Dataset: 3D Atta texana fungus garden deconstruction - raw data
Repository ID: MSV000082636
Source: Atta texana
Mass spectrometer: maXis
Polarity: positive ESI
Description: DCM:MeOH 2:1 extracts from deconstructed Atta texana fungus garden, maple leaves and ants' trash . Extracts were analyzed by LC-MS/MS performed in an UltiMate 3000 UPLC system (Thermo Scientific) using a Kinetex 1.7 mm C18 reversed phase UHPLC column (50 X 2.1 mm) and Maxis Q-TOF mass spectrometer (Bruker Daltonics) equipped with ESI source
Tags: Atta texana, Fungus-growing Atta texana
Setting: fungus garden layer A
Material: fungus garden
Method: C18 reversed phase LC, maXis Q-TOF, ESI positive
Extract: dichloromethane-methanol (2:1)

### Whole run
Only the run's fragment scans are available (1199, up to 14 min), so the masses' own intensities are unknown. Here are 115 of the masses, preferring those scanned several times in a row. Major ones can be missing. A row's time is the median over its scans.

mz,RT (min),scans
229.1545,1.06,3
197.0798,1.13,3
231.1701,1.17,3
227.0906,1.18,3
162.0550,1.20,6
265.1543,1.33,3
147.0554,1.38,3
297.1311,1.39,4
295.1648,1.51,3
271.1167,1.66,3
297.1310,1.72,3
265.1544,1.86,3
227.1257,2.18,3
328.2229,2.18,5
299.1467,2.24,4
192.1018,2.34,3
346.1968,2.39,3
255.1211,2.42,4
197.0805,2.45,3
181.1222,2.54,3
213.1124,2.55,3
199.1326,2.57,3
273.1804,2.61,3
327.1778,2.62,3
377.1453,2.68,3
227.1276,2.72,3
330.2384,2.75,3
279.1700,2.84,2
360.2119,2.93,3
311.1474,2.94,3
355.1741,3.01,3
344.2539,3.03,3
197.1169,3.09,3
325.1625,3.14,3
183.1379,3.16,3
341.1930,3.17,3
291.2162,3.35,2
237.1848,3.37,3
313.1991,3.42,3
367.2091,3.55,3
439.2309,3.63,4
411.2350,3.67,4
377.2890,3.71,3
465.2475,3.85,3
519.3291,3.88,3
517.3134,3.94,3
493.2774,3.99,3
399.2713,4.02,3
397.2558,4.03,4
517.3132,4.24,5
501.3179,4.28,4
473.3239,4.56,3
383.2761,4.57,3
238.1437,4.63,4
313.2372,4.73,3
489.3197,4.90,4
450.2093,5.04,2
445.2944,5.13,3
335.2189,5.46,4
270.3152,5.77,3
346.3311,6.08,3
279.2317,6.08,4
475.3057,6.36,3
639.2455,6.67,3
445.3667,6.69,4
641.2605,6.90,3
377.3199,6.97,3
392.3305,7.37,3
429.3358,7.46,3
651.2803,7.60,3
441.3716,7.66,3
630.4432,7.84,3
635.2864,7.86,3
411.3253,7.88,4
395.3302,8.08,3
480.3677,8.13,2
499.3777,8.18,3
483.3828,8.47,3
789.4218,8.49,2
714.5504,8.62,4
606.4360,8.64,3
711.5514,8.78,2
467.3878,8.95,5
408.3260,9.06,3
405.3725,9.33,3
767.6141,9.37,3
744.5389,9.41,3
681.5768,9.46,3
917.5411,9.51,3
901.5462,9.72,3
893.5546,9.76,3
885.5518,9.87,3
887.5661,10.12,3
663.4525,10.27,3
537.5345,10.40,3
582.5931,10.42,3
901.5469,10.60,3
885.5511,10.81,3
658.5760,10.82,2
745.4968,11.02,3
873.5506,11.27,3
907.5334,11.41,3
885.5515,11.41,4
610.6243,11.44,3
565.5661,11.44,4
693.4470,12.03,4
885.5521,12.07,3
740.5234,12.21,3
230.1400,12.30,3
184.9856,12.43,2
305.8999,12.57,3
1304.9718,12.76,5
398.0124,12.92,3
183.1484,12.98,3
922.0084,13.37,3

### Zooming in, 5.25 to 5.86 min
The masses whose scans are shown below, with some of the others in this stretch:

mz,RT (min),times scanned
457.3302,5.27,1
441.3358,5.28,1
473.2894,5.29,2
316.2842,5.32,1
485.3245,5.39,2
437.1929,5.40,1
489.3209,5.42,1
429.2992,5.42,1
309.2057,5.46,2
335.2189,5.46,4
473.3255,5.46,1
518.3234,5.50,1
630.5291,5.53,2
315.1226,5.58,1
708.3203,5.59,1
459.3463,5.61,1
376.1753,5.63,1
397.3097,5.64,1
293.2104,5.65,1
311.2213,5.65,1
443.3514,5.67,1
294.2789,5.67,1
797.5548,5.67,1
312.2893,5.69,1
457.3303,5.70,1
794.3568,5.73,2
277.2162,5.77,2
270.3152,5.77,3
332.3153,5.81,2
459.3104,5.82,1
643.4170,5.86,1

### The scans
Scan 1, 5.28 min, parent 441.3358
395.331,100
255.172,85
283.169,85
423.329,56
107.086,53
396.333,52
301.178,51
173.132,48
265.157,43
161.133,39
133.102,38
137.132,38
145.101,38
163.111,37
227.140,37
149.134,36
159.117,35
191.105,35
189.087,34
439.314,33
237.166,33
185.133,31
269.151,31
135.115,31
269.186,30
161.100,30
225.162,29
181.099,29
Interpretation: The ion is C29H45O3+.

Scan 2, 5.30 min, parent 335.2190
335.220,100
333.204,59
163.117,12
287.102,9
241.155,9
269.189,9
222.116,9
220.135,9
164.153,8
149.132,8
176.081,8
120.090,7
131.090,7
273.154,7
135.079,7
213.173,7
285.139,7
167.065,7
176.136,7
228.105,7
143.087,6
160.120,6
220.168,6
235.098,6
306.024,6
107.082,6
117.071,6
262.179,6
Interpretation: Ion C18H32NaO4+, likely [M+Na]+ of C18H32O4; structure open.

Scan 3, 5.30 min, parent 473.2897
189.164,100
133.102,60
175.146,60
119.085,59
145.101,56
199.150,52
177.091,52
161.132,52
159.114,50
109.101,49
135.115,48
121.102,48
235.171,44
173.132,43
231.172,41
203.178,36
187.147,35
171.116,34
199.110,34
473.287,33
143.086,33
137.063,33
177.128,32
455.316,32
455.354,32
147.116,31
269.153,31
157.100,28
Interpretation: Best ion formula, uncertain: C28H41O6+. Estimated probability 0.84.
Peak assignments: m/z 109.101 C8H13+; m/z 119.085 C9H11+; m/z 143.086 C11H11+; m/z 157.100 C12H13+; m/z 161.132 C12H17+; m/z 171.116 C13H15+; m/z 173.132 C13H17+; m/z 177.091 C11H13O2+; m/z 177.128 C12H17O+; m/z 187.147 C14H19+; m/z 189.164 C14H21+; m/z 203.178 C15H23+; m/z 269.153 C18H21O2+; m/z 473.287 C28H41O6+ precursor

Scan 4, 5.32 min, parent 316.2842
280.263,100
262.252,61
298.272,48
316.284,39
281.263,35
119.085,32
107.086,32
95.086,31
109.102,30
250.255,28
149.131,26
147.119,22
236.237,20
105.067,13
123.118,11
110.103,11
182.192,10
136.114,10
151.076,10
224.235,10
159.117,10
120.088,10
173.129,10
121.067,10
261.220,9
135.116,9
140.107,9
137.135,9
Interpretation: The ion is C18H38NO3+. Estimated probability 0.98.
Peak assignments: m/z 95.086 C7H11+; m/z 107.086 C8H11+; m/z 109.102 C8H13+; m/z 119.085 C9H11+; m/z 135.116 C10H15+; m/z 140.107 C8H14NO+; m/z 159.117 C12H15+; m/z 236.237 C16H30N+; m/z 262.252 C18H32N+; m/z 280.263 C18H34NO+; m/z 298.272 C18H36NO2+; m/z 316.284 C18H38NO3+ precursor

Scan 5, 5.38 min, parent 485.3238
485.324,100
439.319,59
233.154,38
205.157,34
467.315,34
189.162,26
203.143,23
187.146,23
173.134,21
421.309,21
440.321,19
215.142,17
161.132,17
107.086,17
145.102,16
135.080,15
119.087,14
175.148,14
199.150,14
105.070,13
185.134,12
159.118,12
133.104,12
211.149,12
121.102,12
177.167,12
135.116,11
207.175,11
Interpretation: Ion C30H45O5+, likely [M+H]+ of C30H44O5; structure open. Estimated probability 0.92. Likely class: Prenol lipids.
Peak assignments: m/z 105.070 C8H9+; m/z 107.086 C8H11+; m/z 135.080 C9H11O+; m/z 161.132 C12H17+; m/z 175.148 C13H19+; m/z 203.143 C14H19O+; m/z 207.175 C14H23O+; m/z 233.154 C15H21O2+; m/z 421.309 C29H41O2+; m/z 439.319 C29H43O3+; m/z 467.315 C30H43O4+; m/z 485.324 C30H45O5+ precursor

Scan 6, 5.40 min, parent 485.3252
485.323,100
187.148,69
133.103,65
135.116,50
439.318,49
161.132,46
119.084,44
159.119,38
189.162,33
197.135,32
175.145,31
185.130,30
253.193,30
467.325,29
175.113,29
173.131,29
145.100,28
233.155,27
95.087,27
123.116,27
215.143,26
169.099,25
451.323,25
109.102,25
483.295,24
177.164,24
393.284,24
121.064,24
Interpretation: The ion is C30H45O5+.

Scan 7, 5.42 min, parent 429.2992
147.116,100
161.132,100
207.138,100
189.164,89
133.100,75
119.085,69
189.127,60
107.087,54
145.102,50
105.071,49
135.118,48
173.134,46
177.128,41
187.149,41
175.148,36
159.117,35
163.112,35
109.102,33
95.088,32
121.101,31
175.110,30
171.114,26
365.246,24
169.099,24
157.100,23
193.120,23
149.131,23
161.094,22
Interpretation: The ion is C27H41O4+. Estimated probability 1.00.
Peak assignments: m/z 109.102 C8H13+; m/z 119.085 C9H11+; m/z 147.116 C11H15+; m/z 159.117 C12H15+; m/z 161.132 C12H17+; m/z 163.112 C11H15O+; m/z 175.148 C13H19+; m/z 177.128 C12H17O+; m/z 189.127 C13H17O+; m/z 189.164 C14H21+; m/z 207.138 C13H19O2+; m/z 365.246 C25H33O2+

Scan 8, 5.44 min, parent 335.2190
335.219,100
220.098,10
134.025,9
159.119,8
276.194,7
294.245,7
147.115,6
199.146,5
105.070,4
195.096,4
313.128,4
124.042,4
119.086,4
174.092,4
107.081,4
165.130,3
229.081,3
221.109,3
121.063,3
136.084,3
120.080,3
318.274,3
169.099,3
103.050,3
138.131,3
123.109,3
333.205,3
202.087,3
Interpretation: Fragments with one fitting formula: 120.080 C8H10N+, 119.086 C9H11+, 107.081 C3H11N2O2+, 105.070 C8H9+. Possible markers: 120.080 (phenylalanine immonium). No formula scored well. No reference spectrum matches.

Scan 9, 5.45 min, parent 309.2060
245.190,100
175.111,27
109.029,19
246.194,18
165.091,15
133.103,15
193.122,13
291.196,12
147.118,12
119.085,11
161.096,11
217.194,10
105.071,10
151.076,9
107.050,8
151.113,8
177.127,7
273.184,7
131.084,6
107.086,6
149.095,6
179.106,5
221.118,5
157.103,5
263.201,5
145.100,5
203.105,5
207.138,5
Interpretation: The ion is C18H29O4+. Estimated probability 1.00.
Peak assignments: m/z 105.071 C8H9+; m/z 107.050 C7H7O+; m/z 107.086 C8H11+; m/z 109.029 C6H5O2+; m/z 119.085 C9H11+; m/z 131.084 C10H11+; m/z 147.118 C11H15+; m/z 151.076 C9H11O2+; m/z 161.096 C11H13O+; m/z 165.091 C10H13O2+; m/z 175.111 C12H15O+; m/z 177.127 C12H17O+; m/z 179.106 C11H15O2+; m/z 193.122 C12H17O2+; m/z 207.138 C13H19O2+; m/z 217.194 C16H25+; m/z 221.118 C13H17O3+; m/z 245.190 C17H25O+; m/z 263.201 C17H27O2+; m/z 273.184 C18H25O2+; m/z 291.196 C18H27O3+

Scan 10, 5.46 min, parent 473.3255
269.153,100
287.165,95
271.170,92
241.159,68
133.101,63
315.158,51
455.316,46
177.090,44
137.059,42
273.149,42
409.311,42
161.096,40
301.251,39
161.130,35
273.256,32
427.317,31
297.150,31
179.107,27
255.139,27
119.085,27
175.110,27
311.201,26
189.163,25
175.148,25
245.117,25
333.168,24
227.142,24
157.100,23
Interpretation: The ion is C29H45O5+. Estimated probability 0.99.
Peak assignments: m/z 119.085 C9H11+; m/z 137.059 C8H9O2+; m/z 157.100 C12H13+; m/z 161.096 C11H13O+; m/z 175.148 C13H19+; m/z 177.090 C11H13O2+; m/z 179.107 C11H15O2+; m/z 189.163 C14H21+; m/z 241.159 C17H21O+; m/z 245.117 C15H17O3+; m/z 255.139 C17H19O2+; m/z 269.153 C18H21O2+; m/z 271.170 C18H23O2+; m/z 273.149 C17H21O3+; m/z 287.165 C18H23O3+; m/z 301.251 C21H33O+; m/z 311.201 C21H27O2+; m/z 315.158 C19H23O4+; m/z 333.168 C19H25O5+; m/z 409.311 C28H41O2+; m/z 455.316 C29H43O4+

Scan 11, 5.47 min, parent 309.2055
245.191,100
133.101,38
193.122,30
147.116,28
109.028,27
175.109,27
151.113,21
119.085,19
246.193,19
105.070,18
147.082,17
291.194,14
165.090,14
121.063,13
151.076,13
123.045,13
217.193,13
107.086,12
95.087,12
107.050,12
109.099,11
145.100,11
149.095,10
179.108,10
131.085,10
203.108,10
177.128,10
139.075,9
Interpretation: The ion is C18H29O4+. Estimated probability 1.00.
Peak assignments: m/z 105.070 C8H9+; m/z 107.050 C7H7O+; m/z 109.028 C6H5O2+; m/z 119.085 C9H11+; m/z 123.045 C7H7O2+; m/z 131.085 C10H11+; m/z 139.075 C8H11O2+; m/z 147.116 C11H15+; m/z 151.076 C9H11O2+; m/z 165.090 C10H13O2+; m/z 177.128 C12H17O+; m/z 193.122 C12H17O2+; m/z 245.191 C17H25O+; m/z 291.194 C18H27O3+

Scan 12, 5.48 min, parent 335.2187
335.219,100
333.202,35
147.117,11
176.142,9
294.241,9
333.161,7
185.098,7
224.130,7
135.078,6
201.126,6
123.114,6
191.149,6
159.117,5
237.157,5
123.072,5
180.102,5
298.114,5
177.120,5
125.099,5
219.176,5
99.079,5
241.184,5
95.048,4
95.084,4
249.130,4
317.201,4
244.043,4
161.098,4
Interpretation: Best ion formula, uncertain: C18H32NaO4+. A better scan would help confirm this.

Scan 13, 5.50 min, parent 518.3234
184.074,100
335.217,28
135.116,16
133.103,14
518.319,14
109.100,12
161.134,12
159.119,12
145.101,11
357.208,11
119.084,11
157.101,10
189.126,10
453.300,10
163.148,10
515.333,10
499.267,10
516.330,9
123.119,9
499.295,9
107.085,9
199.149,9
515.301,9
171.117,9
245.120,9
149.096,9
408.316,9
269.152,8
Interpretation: Tentatively the lipid LPC 18:3 (C26H48NO7P, [M+H]+). Estimated probability 0.58.
Peak assignments: m/z 107.085 C8H11+; m/z 109.100 C8H13+; m/z 135.116 C10H15+; m/z 149.096 C10H13O+; m/z 157.101 C12H13+; m/z 163.148 C12H19+; m/z 171.117 C13H15+; m/z 184.074 C5H15NO4P+; m/z 189.126 C13H17O+; m/z 269.152 C11H26O5P+; m/z 518.319 C26H49NO7P+ precursor

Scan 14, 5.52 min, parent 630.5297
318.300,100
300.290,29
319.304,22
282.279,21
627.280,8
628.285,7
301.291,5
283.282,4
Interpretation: Tentatively the lipid Cer 36:1;O6 (C36H71NO7, [M+H]+). Estimated probability 0.80.
Peak assignments: m/z 282.279 C18H36NO+; m/z 300.290 C18H38NO2+; m/z 318.300 C18H40NO3+

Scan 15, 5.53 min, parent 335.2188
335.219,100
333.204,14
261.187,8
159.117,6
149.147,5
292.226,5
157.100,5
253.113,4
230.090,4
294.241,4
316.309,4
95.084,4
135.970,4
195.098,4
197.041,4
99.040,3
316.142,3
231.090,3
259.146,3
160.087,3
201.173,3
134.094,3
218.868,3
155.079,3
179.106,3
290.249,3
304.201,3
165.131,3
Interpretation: Best ion formula, uncertain: C18H32NaO4+.

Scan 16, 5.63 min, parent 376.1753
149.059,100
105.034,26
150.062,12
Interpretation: Triethylene glycol dibenzoate, O=C(OCCOCCOCCOC(=O)c1ccccc1)c1ccccc1; C20H22O6, [M+NH4]+. No standard was run. Estimated probability 0.97. Likely class: Benzene and substituted derivatives.
Chance of each structure for C20H22O6 [M+NH4]+: Triethylene glycol dibenzoate, O=C(OCCOCCOCCOC(=O)c1ccccc1)c1ccccc1, p=0.97; other, p=0.03
Peak assignments: m/z 105.034 C7H5O+ benzoyl; m/z 149.059 C9H9O2+ (*CCOC(=O)c1ccccc1)

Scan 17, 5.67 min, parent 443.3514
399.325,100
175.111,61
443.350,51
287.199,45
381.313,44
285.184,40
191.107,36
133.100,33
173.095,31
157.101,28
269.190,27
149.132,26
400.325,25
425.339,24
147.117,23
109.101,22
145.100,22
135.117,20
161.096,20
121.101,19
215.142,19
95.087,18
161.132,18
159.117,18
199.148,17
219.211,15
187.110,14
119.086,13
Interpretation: The ion is C29H47O3+. Estimated probability 1.00. Likely class: Steroids and steroid derivatives.
Peak assignments: m/z 109.101 C8H13+; m/z 119.086 C9H11+; m/z 135.117 C10H15+; m/z 147.117 C11H15+; m/z 149.132 C11H17+; m/z 157.101 C12H13+; m/z 159.117 C12H15+; m/z 161.096 C11H13O+; m/z 161.132 C12H17+; m/z 175.111 C12H15O+; m/z 191.107 C12H15O2+; m/z 199.148 C15H19+; m/z 215.142 C15H19O+; m/z 219.211 C16H27+; m/z 269.190 C19H25O+; m/z 285.184 C19H25O2+; m/z 287.199 C19H27O2+; m/z 381.313 C27H41O+; m/z 399.325 C27H43O2+; m/z 425.339 C29H45O2+; m/z 443.350 C29H47O3+ precursor

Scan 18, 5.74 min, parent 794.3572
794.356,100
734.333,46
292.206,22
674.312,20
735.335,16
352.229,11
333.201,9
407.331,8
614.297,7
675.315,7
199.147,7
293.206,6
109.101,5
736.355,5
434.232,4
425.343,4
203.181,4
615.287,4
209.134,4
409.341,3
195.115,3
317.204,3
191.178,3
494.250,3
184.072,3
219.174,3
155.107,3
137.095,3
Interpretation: Precursor loses C6H12O6 to 614.297. Fragments with one fitting formula: 155.107 C9H15O2+, 109.101 C8H13+. No formula scored well. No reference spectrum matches.

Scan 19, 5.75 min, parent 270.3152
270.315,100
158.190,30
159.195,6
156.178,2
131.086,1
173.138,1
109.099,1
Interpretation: The ion is C18H40N+. Estimated probability 0.95. Likely class: Organonitrogen compounds. A better scan would help confirm this.
Peak assignments: m/z 158.190 C10H24N+; m/z 270.315 C18H40N+ precursor

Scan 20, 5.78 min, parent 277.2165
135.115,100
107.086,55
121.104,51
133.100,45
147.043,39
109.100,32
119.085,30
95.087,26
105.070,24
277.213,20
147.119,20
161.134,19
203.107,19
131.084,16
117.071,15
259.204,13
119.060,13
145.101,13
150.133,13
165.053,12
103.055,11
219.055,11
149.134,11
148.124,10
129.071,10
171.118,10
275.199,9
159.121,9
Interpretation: Best ion formula, uncertain: C18H29O2+. A better scan would help confirm this.

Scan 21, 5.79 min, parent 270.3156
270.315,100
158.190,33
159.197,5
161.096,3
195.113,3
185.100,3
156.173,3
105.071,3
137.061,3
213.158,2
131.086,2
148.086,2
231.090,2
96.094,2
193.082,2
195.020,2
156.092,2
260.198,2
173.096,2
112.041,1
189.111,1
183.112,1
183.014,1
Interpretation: Best ion formula, uncertain: C18H40N+. Estimated probability 0.86. Likely class: Organonitrogen compounds.
Peak assignments: m/z 158.190 C10H24N+; m/z 270.315 C18H40N+ precursor

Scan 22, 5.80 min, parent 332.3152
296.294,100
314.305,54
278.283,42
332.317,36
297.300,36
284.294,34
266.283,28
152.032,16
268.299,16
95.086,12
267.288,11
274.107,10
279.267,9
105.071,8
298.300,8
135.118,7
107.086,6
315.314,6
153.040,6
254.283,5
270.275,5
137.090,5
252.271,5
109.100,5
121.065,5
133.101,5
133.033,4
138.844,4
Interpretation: Ion C19H42NO3+, likely [M+H]+ of C19H41NO3; structure open. Estimated probability 0.95.
Peak assignments: m/z 95.086 C7H11+; m/z 107.086 C8H11+; m/z 254.283 C17H36N+; m/z 266.283 C18H36N+; m/z 268.299 C18H38N+; m/z 278.283 C19H36N+; m/z 279.267 C19H35O+; m/z 284.294 C18H38NO+; m/z 296.294 C19H38NO+; m/z 314.305 C19H40NO2+; m/z 332.317 C19H42NO3+ precursor

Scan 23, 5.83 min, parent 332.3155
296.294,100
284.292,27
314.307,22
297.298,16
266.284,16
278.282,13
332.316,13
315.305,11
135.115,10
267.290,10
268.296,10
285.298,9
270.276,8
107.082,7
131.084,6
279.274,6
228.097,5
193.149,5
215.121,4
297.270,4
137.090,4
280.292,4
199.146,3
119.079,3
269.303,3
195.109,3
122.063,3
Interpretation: The ion is C19H42NO3+. A better scan would help confirm this. Estimated probability 0.94.
Peak assignments: m/z 266.284 C18H36N+; m/z 296.294 C19H38NO+; m/z 314.307 C19H40NO2+; m/z 332.316 C19H42NO3+ precursor

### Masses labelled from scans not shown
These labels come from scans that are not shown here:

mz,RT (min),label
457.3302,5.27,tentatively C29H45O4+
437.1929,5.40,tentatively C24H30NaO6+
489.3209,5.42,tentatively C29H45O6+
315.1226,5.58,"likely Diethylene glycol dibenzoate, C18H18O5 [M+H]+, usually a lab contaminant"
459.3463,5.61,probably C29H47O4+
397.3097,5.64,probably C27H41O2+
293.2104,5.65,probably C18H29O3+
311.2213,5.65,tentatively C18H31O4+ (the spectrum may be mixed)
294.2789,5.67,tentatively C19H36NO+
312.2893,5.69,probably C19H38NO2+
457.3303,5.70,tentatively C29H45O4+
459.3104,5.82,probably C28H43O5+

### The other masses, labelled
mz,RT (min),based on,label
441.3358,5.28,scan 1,probably C29H45O3+
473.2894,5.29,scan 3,tentatively C28H41O6+
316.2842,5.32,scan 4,C18H38NO3+
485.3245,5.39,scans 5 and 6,probably C30H44O5 [M+H]+
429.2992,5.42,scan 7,C27H41O4+
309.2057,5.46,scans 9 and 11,C18H29O4+
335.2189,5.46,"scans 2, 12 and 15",probably C18H32O4 [M+Na]+
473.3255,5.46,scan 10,C29H45O5+
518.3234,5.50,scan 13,"tentatively LPC 18:3, C26H48NO7P [M+H]+"
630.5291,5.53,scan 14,"tentatively Cer 36:1;O6, C36H71NO7 [M+H]+"
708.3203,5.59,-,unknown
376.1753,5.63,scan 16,"Triethylene glycol dibenzoate, C20H22O6 [M+NH4]+, usually a lab contaminant"
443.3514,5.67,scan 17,C29H47O3+
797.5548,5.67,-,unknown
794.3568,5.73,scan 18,unknown
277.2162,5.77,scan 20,tentatively C18H29O2+
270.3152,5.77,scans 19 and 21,probably C18H40N+
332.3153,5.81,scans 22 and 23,probably C19H41NO3 [M+H]+
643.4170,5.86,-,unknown